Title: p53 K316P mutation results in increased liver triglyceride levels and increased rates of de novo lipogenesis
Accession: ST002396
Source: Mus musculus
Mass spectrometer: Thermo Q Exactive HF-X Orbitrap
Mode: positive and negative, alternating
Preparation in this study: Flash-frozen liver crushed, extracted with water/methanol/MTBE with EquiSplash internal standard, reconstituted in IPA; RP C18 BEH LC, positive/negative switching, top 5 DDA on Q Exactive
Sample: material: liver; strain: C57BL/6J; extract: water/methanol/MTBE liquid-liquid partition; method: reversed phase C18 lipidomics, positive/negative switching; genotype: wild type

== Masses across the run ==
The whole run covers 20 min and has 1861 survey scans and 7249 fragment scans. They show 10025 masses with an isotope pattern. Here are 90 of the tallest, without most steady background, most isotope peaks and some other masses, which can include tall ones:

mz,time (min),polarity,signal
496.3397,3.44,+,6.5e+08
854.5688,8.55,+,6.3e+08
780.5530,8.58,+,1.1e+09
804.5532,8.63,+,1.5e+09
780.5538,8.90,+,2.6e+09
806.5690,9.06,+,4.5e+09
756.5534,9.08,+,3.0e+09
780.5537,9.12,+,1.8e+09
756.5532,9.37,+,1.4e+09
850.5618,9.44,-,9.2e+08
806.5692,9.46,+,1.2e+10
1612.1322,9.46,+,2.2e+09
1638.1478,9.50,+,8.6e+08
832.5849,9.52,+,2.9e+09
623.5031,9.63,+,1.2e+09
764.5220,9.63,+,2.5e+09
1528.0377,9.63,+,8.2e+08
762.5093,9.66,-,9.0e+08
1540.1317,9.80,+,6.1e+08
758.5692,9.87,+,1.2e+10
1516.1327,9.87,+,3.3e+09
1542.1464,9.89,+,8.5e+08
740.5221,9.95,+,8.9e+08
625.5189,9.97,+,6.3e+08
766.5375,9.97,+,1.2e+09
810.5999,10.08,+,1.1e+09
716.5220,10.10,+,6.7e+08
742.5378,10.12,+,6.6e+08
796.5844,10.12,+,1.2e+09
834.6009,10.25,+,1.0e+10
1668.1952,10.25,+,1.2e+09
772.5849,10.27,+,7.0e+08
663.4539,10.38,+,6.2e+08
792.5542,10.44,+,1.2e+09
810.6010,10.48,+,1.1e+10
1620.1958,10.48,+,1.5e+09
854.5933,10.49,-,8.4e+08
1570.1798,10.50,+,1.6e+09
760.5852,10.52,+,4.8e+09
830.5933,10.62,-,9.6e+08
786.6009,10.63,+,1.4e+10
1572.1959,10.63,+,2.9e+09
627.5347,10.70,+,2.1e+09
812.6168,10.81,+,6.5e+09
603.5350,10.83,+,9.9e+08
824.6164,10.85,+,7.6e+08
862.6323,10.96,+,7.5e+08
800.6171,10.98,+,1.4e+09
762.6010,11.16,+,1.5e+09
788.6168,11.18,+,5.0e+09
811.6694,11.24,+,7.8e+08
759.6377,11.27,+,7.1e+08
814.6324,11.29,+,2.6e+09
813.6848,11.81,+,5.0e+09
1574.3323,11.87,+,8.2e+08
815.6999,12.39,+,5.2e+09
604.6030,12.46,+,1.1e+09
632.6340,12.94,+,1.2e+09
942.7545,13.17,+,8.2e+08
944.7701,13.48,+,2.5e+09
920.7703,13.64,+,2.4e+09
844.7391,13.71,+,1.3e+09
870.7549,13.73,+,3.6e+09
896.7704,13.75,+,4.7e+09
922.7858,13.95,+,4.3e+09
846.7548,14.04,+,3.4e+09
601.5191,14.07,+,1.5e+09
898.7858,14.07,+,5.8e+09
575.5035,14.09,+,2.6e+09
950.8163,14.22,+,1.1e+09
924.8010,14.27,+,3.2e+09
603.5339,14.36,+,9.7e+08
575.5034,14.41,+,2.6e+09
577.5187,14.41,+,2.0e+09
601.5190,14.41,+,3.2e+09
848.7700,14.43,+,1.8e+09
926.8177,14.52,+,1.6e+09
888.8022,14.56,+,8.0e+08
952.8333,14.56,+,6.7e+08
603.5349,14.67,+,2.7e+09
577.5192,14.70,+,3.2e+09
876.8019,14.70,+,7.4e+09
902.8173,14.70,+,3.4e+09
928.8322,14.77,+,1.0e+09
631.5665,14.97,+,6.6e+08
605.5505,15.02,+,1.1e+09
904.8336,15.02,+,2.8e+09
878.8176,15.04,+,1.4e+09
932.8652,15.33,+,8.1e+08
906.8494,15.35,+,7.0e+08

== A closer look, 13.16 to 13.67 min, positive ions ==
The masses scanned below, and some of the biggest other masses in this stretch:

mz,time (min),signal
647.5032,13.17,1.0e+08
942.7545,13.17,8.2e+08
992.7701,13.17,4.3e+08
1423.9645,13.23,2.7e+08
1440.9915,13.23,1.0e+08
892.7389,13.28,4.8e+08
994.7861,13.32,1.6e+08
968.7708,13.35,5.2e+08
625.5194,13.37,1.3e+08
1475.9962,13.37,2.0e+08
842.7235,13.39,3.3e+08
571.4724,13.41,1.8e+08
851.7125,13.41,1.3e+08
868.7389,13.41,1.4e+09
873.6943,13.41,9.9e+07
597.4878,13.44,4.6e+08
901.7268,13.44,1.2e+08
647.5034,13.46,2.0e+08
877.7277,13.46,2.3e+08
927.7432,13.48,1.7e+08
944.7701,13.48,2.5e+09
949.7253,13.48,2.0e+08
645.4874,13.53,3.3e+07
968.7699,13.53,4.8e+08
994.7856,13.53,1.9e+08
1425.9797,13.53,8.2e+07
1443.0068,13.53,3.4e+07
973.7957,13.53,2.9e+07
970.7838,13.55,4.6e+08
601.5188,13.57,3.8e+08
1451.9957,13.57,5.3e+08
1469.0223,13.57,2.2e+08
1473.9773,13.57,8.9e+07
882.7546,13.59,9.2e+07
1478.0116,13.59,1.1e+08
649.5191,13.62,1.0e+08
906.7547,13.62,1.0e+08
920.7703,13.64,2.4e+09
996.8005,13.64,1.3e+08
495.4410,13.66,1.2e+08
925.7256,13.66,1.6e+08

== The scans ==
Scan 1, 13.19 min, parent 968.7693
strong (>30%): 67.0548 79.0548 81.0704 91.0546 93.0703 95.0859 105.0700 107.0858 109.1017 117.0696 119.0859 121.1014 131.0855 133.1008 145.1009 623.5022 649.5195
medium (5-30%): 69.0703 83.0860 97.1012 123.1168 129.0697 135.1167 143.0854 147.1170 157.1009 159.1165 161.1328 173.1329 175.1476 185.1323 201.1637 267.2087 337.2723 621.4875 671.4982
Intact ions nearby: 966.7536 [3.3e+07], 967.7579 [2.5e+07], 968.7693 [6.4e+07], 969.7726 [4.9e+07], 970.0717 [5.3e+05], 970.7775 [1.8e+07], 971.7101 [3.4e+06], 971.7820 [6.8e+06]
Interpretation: Ion C63H102NO6+, likely [M+NH4]+ of C63H98O6; structure open. Confidence 0.99. Class: Glycerolipids.
Peak assignments: 649.5195: C43H69O4+; 621.4875: C41H65O4+; 201.1637: C15H21+; 185.1323: C14H17+; 173.1329: C13H17+; 161.1328: C12H17+; 159.1165: C12H15+; 157.1009: C12H13+; 147.1170: C11H15+; 145.1009: C11H13+; 143.0854: C11H11+; 135.1167: C10H15+; 133.1008: C10H13+; 131.0855: C10H11+; 129.0697: C10H9+; 123.1168: C9H15+; 121.1014: C9H13+; 119.0859: C9H11+; 117.0696: C9H9+; 109.1017: C8H13+; 107.0858: C8H11+; 105.0700: C8H9+; 97.1012: C7H13+; 95.0859: C7H11+; 93.0703: C7H9+; 91.0546: C7H7+; 83.0860: C6H11+; 81.0704: C6H9+; 79.0548: C6H7+; 69.0703: C5H9+; 67.0548: C5H7+

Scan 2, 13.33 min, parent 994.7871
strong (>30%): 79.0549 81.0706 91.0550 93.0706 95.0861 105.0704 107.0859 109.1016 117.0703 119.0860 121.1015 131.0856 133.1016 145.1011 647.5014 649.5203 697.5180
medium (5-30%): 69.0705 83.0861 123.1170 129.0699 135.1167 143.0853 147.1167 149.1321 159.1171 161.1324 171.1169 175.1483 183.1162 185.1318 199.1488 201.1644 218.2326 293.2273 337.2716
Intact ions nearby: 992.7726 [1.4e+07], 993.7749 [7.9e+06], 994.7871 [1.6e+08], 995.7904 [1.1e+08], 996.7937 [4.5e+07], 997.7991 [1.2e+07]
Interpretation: Level 3: TG 62:13 | C65H100O6 | [M+NH4]+.
Peak assignments: 649.5203: C43H69O4+; 293.2273: C22H29+; 201.1644: C15H21+; 199.1488: C15H19+; 175.1483: C13H19+; 171.1169: C13H15+; 161.1324: C12H17+; 159.1171: C12H15+; 149.1321: C11H17+; 147.1167: C11H15+; 145.1011: C11H13+; 143.0853: C11H11+; 135.1167: C10H15+; 133.1016: C10H13+; 131.0856: C10H11+; 129.0699: C10H9+; 123.1170: C9H15+; 121.1015: C9H13+; 119.0860: C9H11+; 117.0703: C9H9+; 109.1016: C8H13+; 107.0859: C8H11+; 105.0704: C8H9+; 95.0861: C7H11+; 93.0706: C7H9+; 91.0550: C7H7+; 83.0861: C6H11+; 81.0706: C6H9+; 79.0549: C6H7+; 69.0705: C5H9+

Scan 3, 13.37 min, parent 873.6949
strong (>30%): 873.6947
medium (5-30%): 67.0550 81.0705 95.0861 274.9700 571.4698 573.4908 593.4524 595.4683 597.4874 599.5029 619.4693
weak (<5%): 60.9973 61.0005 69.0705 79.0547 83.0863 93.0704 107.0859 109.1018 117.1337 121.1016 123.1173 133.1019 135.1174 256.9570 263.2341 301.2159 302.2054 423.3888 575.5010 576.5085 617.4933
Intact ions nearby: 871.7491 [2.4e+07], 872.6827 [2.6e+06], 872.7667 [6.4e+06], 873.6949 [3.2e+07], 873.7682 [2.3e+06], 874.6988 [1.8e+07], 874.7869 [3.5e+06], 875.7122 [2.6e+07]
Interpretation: Best ion formula, uncertain: C55H94NaO6+. Confidence 0.52.
Peak assignments: 873.6947: C55H94NaO6+ (precursor); 619.4693: C39H64NaO4+; 575.5010: C35H68NaO4+; 573.4908: C37H65O4+; 571.4698: C35H64NaO4+; 301.2159: C18H30NaO2+; 135.1174: C10H15+; 133.1019: C10H13+; 123.1173: C9H15+; 121.1016: C9H13+; 109.1018: C8H13+; 107.0859: C8H11+; 95.0861: C7H11+; 93.0704: C7H9+; 83.0863: C6H11+; 81.0705: C6H9+; 79.0547: C6H7+; 69.0705: C5H9+; 67.0550: C5H7+

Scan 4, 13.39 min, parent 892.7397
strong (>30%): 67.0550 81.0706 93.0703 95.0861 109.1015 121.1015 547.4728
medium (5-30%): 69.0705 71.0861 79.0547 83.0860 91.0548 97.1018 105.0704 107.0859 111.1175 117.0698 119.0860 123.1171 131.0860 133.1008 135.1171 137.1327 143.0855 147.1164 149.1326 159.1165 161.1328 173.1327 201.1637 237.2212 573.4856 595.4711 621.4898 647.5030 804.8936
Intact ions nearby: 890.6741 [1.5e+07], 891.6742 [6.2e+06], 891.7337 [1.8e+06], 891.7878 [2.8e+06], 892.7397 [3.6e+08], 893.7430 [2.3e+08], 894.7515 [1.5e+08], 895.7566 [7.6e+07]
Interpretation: [M+NH4]+ of TG 54:8, C57H94O6 (rule-based lipid annotation).
Peak assignments: 647.5030: C43H67O4+; 621.4898: C41H65O4+; 547.4728: C35H63O4+; 237.2212: C16H29O+; 201.1637: C15H21+; 173.1327: C13H17+; 161.1328: C12H17+; 159.1165: C12H15+; 149.1326: C11H17+; 147.1164: C11H15+; 143.0855: C11H11+; 137.1327: C10H17+; 135.1171: C10H15+; 133.1008: C10H13+; 131.0860: C10H11+; 123.1171: C9H15+; 121.1015: C9H13+; 119.0860: C9H11+; 117.0698: C9H9+; 111.1175: C8H15+; 109.1015: C8H13+; 107.0859: C8H11+; 105.0704: C8H9+; 97.1018: C7H13+; 95.0861: C7H11+; 93.0703: C7H9+; 91.0548: C7H7+; 83.0860: C6H11+; 81.0706: C6H9+; 79.0547: C6H7+; 71.0861: C5H11+; 69.0705: C5H9+; 67.0550: C5H7+

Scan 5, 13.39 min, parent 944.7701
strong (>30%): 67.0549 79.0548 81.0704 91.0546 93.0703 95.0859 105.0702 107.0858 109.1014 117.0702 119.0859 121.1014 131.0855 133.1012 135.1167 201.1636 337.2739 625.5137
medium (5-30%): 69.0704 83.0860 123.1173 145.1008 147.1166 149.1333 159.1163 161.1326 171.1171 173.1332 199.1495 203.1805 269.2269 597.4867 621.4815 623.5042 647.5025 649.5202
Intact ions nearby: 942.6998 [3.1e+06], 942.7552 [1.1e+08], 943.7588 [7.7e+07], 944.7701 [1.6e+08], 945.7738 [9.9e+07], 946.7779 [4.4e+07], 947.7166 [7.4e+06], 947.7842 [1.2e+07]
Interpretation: Ion formula C61H102NO6+; adduct and structure open. Confidence 1.00.
Peak assignments: 649.5202: C43H69O4+; 623.5042: C41H67O4+; 337.2739: C21H37O3+; 269.2269: C20H29+; 203.1805: C15H23+; 201.1636: C15H21+; 199.1495: C15H19+; 173.1332: C13H17+; 171.1171: C13H15+; 161.1326: C12H17+; 149.1333: C11H17+; 147.1166: C11H15+; 145.1008: C11H13+; 135.1167: C10H15+; 133.1012: C10H13+; 131.0855: C10H11+; 123.1173: C9H15+; 121.1014: C9H13+; 119.0859: C9H11+; 117.0702: C9H9+; 109.1014: C8H13+; 107.0858: C8H11+; 105.0702: C8H9+; 95.0859: C7H11+; 93.0703: C7H9+; 91.0546: C7H7+; 83.0860: C6H11+; 81.0704: C6H9+; 79.0548: C6H7+; 69.0704: C5H9+; 67.0549: C5H7+

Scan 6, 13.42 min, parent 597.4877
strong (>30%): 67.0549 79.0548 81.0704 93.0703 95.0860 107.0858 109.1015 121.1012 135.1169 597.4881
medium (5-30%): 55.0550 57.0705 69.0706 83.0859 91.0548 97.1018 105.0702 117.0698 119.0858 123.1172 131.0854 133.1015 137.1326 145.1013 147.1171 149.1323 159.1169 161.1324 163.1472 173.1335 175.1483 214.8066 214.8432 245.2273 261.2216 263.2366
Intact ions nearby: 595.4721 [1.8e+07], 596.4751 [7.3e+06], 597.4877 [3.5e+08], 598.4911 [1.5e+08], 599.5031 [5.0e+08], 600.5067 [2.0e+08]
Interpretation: Ion formula C39H65O4+; adduct and structure open. Confidence 1.00. Class: Glycerolipids.
Peak assignments: 597.4881: C39H65O4+ (precursor); 261.2216: C18H29O+; 245.2273: C18H29+; 175.1483: C13H19+; 173.1335: C13H17+; 161.1324: C12H17+; 159.1169: C12H15+; 149.1323: C11H17+; 147.1171: C11H15+; 145.1013: C11H13+; 137.1326: C10H17+; 135.1169: C10H15+; 133.1015: C10H13+; 131.0854: C10H11+; 123.1172: C9H15+; 121.1012: C9H13+; 119.0858: C9H11+; 117.0698: C9H9+; 109.1015: C8H13+; 107.0858: C8H11+; 105.0702: C8H9+; 97.1018: C7H13+; 95.0860: C7H11+; 93.0703: C7H9+; 91.0548: C7H7+; 83.0859: C6H11+; 81.0704: C6H9+; 79.0548: C6H7+; 69.0706: C5H9+; 67.0549: C5H7+; 57.0705: C4H9+; 55.0550: C4H7+

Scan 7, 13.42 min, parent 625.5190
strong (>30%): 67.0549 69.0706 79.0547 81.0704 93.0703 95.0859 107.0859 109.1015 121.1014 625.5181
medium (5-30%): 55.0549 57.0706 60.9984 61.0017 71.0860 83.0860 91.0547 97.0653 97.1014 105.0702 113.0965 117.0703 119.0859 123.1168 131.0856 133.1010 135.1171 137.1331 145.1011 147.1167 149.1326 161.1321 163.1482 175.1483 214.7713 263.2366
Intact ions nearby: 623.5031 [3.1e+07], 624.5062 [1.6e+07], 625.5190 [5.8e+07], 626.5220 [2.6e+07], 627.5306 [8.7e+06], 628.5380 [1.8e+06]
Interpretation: Ion formula C41H69O4+; adduct and structure open. Confidence 0.94.
Peak assignments: 625.5181: C41H69O4+ (precursor); 175.1483: C13H19+; 163.1482: C12H19+; 161.1321: C12H17+; 149.1326: C11H17+; 147.1167: C11H15+; 145.1011: C11H13+; 137.1331: C10H17+; 135.1171: C10H15+; 133.1010: C10H13+; 131.0856: C10H11+; 123.1168: C9H15+; 121.1014: C9H13+; 119.0859: C9H11+; 117.0703: C9H9+; 113.0965: C7H13O+; 109.1015: C8H13+; 107.0859: C8H11+; 105.0702: C8H9+; 97.1014: C7H13+; 97.0653: C6H9O+; 95.0859: C7H11+; 93.0703: C7H9+; 91.0547: C7H7+; 83.0860: C6H11+; 81.0704: C6H9+; 79.0547: C6H7+; 71.0860: C5H11+; 69.0706: C5H9+; 67.0549: C5H7+; 57.0706: C4H9+; 55.0549: C4H7+

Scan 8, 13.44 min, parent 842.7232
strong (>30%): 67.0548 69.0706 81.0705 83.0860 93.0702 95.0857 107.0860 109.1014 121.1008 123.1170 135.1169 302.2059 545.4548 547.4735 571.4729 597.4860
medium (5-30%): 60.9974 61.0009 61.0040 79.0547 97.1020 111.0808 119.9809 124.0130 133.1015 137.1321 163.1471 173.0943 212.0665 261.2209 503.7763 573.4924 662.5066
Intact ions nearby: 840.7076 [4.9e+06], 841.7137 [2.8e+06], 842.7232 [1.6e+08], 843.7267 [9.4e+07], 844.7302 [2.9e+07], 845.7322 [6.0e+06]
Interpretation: Lipid: TG 50:5 (C53H92O6, [M+NH4]+).
Peak assignments: 571.4729: C37H63O4+; 547.4735: C35H63O4+; 137.1321: C10H17+; 135.1169: C10H15+; 133.1015: C10H13+; 123.1170: C9H15+; 121.1008: C9H13+; 111.0808: C7H11O+; 109.1014: C8H13+; 107.0860: C8H11+; 97.1020: C7H13+; 95.0857: C7H11+; 93.0702: C7H9+; 83.0860: C6H11+; 81.0705: C6H9+; 79.0547: C6H7+; 69.0706: C5H9+; 67.0548: C5H7+

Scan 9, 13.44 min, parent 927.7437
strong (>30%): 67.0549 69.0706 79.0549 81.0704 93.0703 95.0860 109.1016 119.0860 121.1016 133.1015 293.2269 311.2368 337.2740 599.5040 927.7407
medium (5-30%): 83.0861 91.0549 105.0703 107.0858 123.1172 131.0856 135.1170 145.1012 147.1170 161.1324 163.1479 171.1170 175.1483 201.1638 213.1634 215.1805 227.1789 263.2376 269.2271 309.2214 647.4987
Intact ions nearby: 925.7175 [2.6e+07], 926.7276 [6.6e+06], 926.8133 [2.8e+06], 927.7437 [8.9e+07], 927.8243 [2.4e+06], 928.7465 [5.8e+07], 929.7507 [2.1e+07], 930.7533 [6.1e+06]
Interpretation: Appears at about the same time as scan 5, and the two masses fit one molecule, C61H98O6, as [M+NH4]+ there and [M+H]+ here. Going by this scan only: Small ions: 171.1170 C13H15+, 161.1324 C12H17+, 147.1170 C11H15+, 145.1012 C11H13+, 135.1170 C10H15+, 133.1015 C10H13+, 131.0856 C10H11+, 123.1172 C9H15+, 121.1016 C9H13+, 119.0860 C9H11+, 109.1016 C8H13+, 107.0858 C8H11+, 105.0703 C8H9+, 95.0860 C7H11+, 93.0703 C7H9+, 91.0549 C7H7+, 83.0861 C6H11+, 81.0704 C6H9+, 79.0549 C6H7+, 69.0706 C5H9+, 67.0549 C5H7+. Commonly read as 91.0549 (benzyl or tropylium), though other structures fit. Formula: undetermined. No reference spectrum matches.

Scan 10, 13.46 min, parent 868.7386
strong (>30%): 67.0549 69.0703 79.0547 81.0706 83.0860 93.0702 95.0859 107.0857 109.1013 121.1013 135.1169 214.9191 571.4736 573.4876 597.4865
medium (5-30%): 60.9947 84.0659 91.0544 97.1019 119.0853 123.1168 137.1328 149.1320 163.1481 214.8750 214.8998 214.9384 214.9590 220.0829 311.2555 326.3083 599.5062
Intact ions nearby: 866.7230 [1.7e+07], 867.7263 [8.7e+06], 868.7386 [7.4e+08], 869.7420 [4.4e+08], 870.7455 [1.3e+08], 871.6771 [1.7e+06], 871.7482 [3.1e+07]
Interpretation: Comes out with scan 3, and together they fit one molecule, C55H94O6, as [M+Na]+ there and [M+NH4]+ here. [M+NH4]+ of TG 52:6, C55H94O6 (rule-based lipid annotation).
Peak assignments: 599.5062: C39H67O4+; 573.4876: C37H65O4+; 571.4736: C37H63O4+; 220.0829: C8H14NO6+; 163.1481: C12H19+; 149.1320: C11H17+; 137.1328: C10H17+; 135.1169: C10H15+; 123.1168: C9H15+; 121.1013: C9H13+; 119.0853: C9H11+; 109.1013: C8H13+; 107.0857: C8H11+; 97.1019: C7H13+; 95.0859: C7H11+; 93.0702: C7H9+; 91.0544: C7H7+; 83.0860: C6H11+; 81.0706: C6H9+; 79.0547: C6H7+; 69.0703: C5H9+; 67.0549: C5H7+

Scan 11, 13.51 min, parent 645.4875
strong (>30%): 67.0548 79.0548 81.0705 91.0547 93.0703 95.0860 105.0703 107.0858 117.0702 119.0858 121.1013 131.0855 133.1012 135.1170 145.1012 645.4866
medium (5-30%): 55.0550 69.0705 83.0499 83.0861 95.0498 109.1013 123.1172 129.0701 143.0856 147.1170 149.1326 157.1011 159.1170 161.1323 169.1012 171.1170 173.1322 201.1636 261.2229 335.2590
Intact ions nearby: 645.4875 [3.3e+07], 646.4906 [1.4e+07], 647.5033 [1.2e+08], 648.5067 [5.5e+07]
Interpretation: Ion formula C41H66NaO4+; adduct and structure open. Another ion of the same compound would help confirm this. Confidence 0.93.
Peak assignments: 645.4866: C41H66NaO4+ (precursor); 335.2590: C21H35O3+; 261.2229: C18H29O+; 201.1636: C15H21+; 173.1322: C13H17+; 171.1170: C13H15+; 169.1012: C13H13+; 161.1323: C12H17+; 159.1170: C12H15+; 157.1011: C12H13+; 149.1326: C11H17+; 147.1170: C11H15+; 145.1012: C11H13+; 143.0856: C11H11+; 135.1170: C10H15+; 133.1012: C10H13+; 131.0855: C10H11+; 129.0701: C10H9+; 123.1172: C9H15+; 121.1013: C9H13+; 119.0858: C9H11+; 117.0702: C9H9+; 109.1013: C8H13+; 107.0858: C8H11+; 105.0703: C8H9+; 95.0860: C7H11+; 95.0498: C6H7O+; 93.0703: C7H9+; 91.0547: C7H7+; 83.0861: C6H11+; 83.0499: C5H7O+; 81.0705: C6H9+; 79.0548: C6H7+; 69.0705: C5H9+; 67.0548: C5H7+; 55.0550: C4H7+

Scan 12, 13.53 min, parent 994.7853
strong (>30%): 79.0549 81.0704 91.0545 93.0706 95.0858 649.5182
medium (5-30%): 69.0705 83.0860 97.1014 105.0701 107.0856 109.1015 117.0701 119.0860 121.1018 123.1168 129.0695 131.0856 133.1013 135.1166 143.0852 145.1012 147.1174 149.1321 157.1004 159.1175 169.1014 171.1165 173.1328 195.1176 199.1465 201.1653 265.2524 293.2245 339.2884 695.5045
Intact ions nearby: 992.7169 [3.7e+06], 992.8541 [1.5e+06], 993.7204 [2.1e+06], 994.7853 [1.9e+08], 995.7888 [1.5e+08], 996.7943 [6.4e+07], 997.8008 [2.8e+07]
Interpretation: [M+NH4]+ of TG 62:13, C65H100O6 (rule-based lipid annotation).
Peak assignments: 695.5045: C47H67O4+; 265.2524: C18H33O+; 201.1653: C15H21+; 195.1176: C15H15+; 173.1328: C13H17+; 171.1165: C13H15+; 169.1014: C13H13+; 159.1175: C12H15+; 149.1321: C11H17+; 147.1174: C11H15+; 145.1012: C11H13+; 143.0852: C11H11+; 135.1166: C10H15+; 133.1013: C10H13+; 131.0856: C10H11+; 129.0695: C10H9+; 123.1168: C9H15+; 121.1018: C9H13+; 119.0860: C9H11+; 117.0701: C9H9+; 109.1015: C8H13+; 107.0856: C8H11+; 105.0701: C8H9+; 97.1014: C7H13+; 95.0858: C7H11+; 93.0706: C7H9+; 91.0545: C7H7+; 83.0860: C6H11+; 81.0704: C6H9+; 79.0549: C6H7+; 69.0705: C5H9+

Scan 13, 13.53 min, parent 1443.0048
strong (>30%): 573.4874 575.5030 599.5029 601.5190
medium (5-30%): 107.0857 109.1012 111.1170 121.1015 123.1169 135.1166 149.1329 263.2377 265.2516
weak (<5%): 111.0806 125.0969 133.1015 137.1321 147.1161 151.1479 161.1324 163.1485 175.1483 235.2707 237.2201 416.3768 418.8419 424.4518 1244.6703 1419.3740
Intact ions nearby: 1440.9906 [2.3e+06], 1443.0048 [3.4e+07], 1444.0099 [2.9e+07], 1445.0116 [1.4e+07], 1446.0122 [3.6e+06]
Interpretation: Ion formula C79H146NO17P2+; adduct and structure open. Much of the strong signal is not assigned to this ion.

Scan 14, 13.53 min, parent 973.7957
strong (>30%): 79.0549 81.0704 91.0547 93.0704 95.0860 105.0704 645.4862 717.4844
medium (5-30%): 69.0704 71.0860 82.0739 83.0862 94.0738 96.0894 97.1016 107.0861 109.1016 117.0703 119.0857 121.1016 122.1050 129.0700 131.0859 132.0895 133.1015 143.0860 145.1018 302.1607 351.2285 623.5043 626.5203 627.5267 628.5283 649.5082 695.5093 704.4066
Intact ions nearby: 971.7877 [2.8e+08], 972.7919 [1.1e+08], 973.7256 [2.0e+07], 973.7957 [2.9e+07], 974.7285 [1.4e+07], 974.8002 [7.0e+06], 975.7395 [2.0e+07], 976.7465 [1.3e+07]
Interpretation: Ion formula C62H105N2O6+; adduct and structure open. Another ion of the same compound would help confirm this. Confidence 0.91.
Peak assignments: 649.5082: C42H67NO4+•; 645.4862: C38H65N2O6+; 627.5267: C43H67N2O+; 626.5203: C43H66N2O+•; 623.5043: C41H67O4+; 351.2285: C19H31N2O4+; 302.1607: C14H24NO6+; 145.1018: C11H13+; 143.0860: C11H11+; 133.1015: C10H13+; 131.0859: C10H11+; 129.0700: C10H9+; 121.1016: C9H13+; 119.0857: C9H11+; 117.0703: C9H9+; 109.1016: C8H13+; 107.0861: C8H11+; 105.0704: C8H9+; 97.1016: C7H13+; 95.0860: C7H11+; 93.0704: C7H9+; 91.0547: C7H7+; 83.0862: C6H11+; 81.0704: C6H9+; 79.0549: C6H7+; 71.0860: C5H11+; 69.0704: C5H9+

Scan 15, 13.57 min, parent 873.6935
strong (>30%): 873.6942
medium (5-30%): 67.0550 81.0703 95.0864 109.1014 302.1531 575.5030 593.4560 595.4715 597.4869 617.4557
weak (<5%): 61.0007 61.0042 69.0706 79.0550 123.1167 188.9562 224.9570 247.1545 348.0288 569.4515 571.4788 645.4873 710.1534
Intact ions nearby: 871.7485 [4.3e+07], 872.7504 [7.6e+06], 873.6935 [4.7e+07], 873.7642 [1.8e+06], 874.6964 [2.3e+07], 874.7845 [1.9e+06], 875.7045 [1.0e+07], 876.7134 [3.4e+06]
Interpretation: Appears at about the same time as scan 10, and together they fit one molecule, C55H94O6, as [M+NH4]+ there and [M+Na]+ here. The ion is then C55H94NaO6+.
Peak assignments: 873.6942: C55H94NaO6+ (precursor); 645.4873: C41H66NaO4+; 617.4557: C39H62NaO4+; 597.4869: C37H66NaO4+; 302.1531: C18H22O4+•; 247.1545: C12H23O5+; 123.1167: C9H15+; 109.1014: C8H13+; 95.0864: C7H11+; 81.0703: C6H9+; 79.0550: C6H7+; 69.0706: C5H9+; 67.0550: C5H7+

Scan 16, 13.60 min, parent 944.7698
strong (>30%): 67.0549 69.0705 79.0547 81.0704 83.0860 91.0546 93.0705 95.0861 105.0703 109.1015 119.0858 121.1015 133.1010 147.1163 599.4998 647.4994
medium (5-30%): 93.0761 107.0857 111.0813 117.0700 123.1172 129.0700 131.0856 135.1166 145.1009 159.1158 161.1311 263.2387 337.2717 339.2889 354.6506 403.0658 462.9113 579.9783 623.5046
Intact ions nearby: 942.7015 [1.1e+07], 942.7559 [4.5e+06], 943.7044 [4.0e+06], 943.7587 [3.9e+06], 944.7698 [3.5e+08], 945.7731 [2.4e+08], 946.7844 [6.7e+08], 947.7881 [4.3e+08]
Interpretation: Ion formula C61H102NO6+; adduct and structure open. Confidence 1.00.
Peak assignments: 623.5046: C41H67O4+; 263.2387: C18H31O+; 147.1163: C11H15+; 145.1009: C11H13+; 135.1166: C10H15+; 133.1010: C10H13+; 131.0856: C10H11+; 129.0700: C10H9+; 123.1172: C9H15+; 121.1015: C9H13+; 119.0858: C9H11+; 117.0700: C9H9+; 111.0813: C7H11O+; 109.1015: C8H13+; 107.0857: C8H11+; 105.0703: C8H9+; 95.0861: C7H11+; 93.0705: C7H9+; 91.0546: C7H7+; 83.0860: C6H11+; 81.0704: C6H9+; 79.0547: C6H7+; 69.0705: C5H9+; 67.0549: C5H7+

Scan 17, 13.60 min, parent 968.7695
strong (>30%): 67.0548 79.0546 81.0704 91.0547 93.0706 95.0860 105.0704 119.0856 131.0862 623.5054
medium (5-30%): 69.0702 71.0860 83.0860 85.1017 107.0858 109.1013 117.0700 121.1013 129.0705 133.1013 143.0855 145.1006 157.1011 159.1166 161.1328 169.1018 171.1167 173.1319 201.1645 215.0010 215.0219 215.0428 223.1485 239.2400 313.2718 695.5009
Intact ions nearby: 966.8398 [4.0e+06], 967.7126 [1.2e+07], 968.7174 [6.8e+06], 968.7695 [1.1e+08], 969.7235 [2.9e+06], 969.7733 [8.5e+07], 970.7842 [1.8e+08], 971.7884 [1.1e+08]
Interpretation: Ion formula C63H102NO6+; adduct and structure open. Confidence 1.00. Class: Glycerolipids.
Peak assignments: 623.5054: C41H67O4+; 223.1485: C17H19+; 215.0428: C8H9NO6+•; 201.1645: C15H21+; 171.1167: C13H15+; 169.1018: C13H13+; 161.1328: C12H17+; 159.1166: C12H15+; 157.1011: C12H13+; 143.0855: C11H11+; 133.1013: C10H13+; 131.0862: C10H11+; 129.0705: C10H9+; 121.1013: C9H13+; 119.0856: C9H11+; 117.0700: C9H9+; 109.1013: C8H13+; 107.0858: C8H11+; 105.0704: C8H9+; 95.0860: C7H11+; 93.0706: C7H9+; 91.0547: C7H7+; 85.1017: C6H13+; 83.0860: C6H11+; 81.0704: C6H9+; 79.0546: C6H7+; 71.0860: C5H11+; 69.0702: C5H9+; 67.0548: C5H7+

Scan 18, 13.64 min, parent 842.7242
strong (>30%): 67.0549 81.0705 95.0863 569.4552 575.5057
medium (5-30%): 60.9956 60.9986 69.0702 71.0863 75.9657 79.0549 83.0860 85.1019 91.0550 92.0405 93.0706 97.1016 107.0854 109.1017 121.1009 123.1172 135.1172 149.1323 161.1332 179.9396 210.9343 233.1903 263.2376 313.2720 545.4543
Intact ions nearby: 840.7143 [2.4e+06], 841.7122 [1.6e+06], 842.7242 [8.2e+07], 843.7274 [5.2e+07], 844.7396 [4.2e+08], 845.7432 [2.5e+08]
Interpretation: [M+NH4]+ of TG 50:5, C53H92O6 (rule-based lipid annotation).
Peak assignments: 575.5057: C37H67O4+; 263.2376: C18H31O+; 233.1903: C16H25O+; 161.1332: C12H17+; 149.1323: C11H17+; 135.1172: C10H15+; 123.1172: C9H15+; 121.1009: C9H13+; 109.1017: C8H13+; 107.0854: C8H11+; 97.1016: C7H13+; 95.0863: C7H11+; 93.0706: C7H9+; 91.0550: C7H7+; 85.1019: C6H13+; 83.0860: C6H11+; 81.0705: C6H9+; 79.0549: C6H7+; 71.0863: C5H11+; 69.0702: C5H9+; 67.0549: C5H7+

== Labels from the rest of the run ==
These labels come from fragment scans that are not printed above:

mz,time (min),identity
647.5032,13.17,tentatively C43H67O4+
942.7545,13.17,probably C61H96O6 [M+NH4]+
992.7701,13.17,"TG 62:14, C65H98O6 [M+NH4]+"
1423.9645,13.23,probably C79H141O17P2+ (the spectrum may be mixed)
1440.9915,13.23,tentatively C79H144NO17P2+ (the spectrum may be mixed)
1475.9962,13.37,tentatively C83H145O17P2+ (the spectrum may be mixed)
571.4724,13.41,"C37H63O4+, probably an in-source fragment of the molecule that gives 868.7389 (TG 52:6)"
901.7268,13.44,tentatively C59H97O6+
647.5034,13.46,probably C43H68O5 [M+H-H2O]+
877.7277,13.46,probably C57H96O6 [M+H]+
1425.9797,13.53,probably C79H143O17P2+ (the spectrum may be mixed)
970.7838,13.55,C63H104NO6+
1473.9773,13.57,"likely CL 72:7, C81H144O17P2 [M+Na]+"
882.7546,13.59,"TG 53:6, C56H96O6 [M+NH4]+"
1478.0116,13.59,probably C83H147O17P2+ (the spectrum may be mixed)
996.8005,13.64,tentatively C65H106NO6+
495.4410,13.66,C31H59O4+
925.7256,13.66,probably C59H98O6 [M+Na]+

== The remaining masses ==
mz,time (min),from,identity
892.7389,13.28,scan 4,"TG 54:8, C57H94O6 [M+NH4]+"
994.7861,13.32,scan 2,"TG 62:13, C65H100O6 [M+NH4]+"
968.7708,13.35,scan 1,probably C63H98O6 [M+NH4]+
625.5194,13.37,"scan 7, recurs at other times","C41H69O4+ (perhaps background, or a peak's tail)"
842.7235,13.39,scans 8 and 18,"TG 50:5, C53H92O6 [M+NH4]+"
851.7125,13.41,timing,probably [M+H]+ of the molecule that gives 868.7389 (TG 52:6)
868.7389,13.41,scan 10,"TG 52:6, C55H94O6 [M+NH4]+"
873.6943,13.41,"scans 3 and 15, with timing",probably [M+Na]+ of the molecule that gives 868.7389 (TG 52:6)
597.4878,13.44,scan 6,C39H65O4+
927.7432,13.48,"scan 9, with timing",probably [M+H]+ of the molecule that gives 944.7701 (C61H98O6)
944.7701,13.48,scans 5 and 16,"C61H102NO6+, which with 927.7432 and 949.7253 fits [M+NH4]+ of C61H98O6"
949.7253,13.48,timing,probably [M+Na]+ of the molecule that gives 944.7701 (C61H98O6)
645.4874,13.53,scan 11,probably C41H66NaO4+
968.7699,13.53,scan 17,C63H102NO6+
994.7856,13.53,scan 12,"TG 62:13, C65H100O6 [M+NH4]+"
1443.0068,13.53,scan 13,probably C79H146NO17P2+ (the spectrum may be mixed)
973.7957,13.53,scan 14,probably C62H105N2O6+
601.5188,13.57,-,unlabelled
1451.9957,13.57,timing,probably [M+H]+ of the molecule that gives 1473.9773 (likely CL 72:7)
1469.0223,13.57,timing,probably [M+NH4]+ of the molecule that gives 1473.9773 (likely CL 72:7)
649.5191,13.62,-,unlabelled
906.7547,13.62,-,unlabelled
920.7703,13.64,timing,probably [M+NH4]+ of the molecule that gives 925.7256 (C59H98O6)

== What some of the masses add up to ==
- At 13.41 min, 4 masses probably come from one molecule, TG 52:6 (C55H94O6): 868.7389 [M+NH4]+, 851.7125 [M+H]+, 873.6943 [M+Na]+ and 571.4724 fragment.
- At 13.48 min, 3 masses probably come from one molecule, C61H98O6: 944.7701 [M+NH4]+, 927.7432 [M+H]+ and 949.7253 [M+Na]+.
- At 13.57 min, 3 masses probably come from one molecule, likely CL 72:7 (C81H144O17P2): 1473.9773 [M+Na]+, 1451.9957 [M+H]+ and 1469.0223 [M+NH4]+.
- At 13.66 min, 2 masses probably come from one molecule, C59H98O6: 925.7256 [M+Na]+ and 920.7703 [M+NH4]+.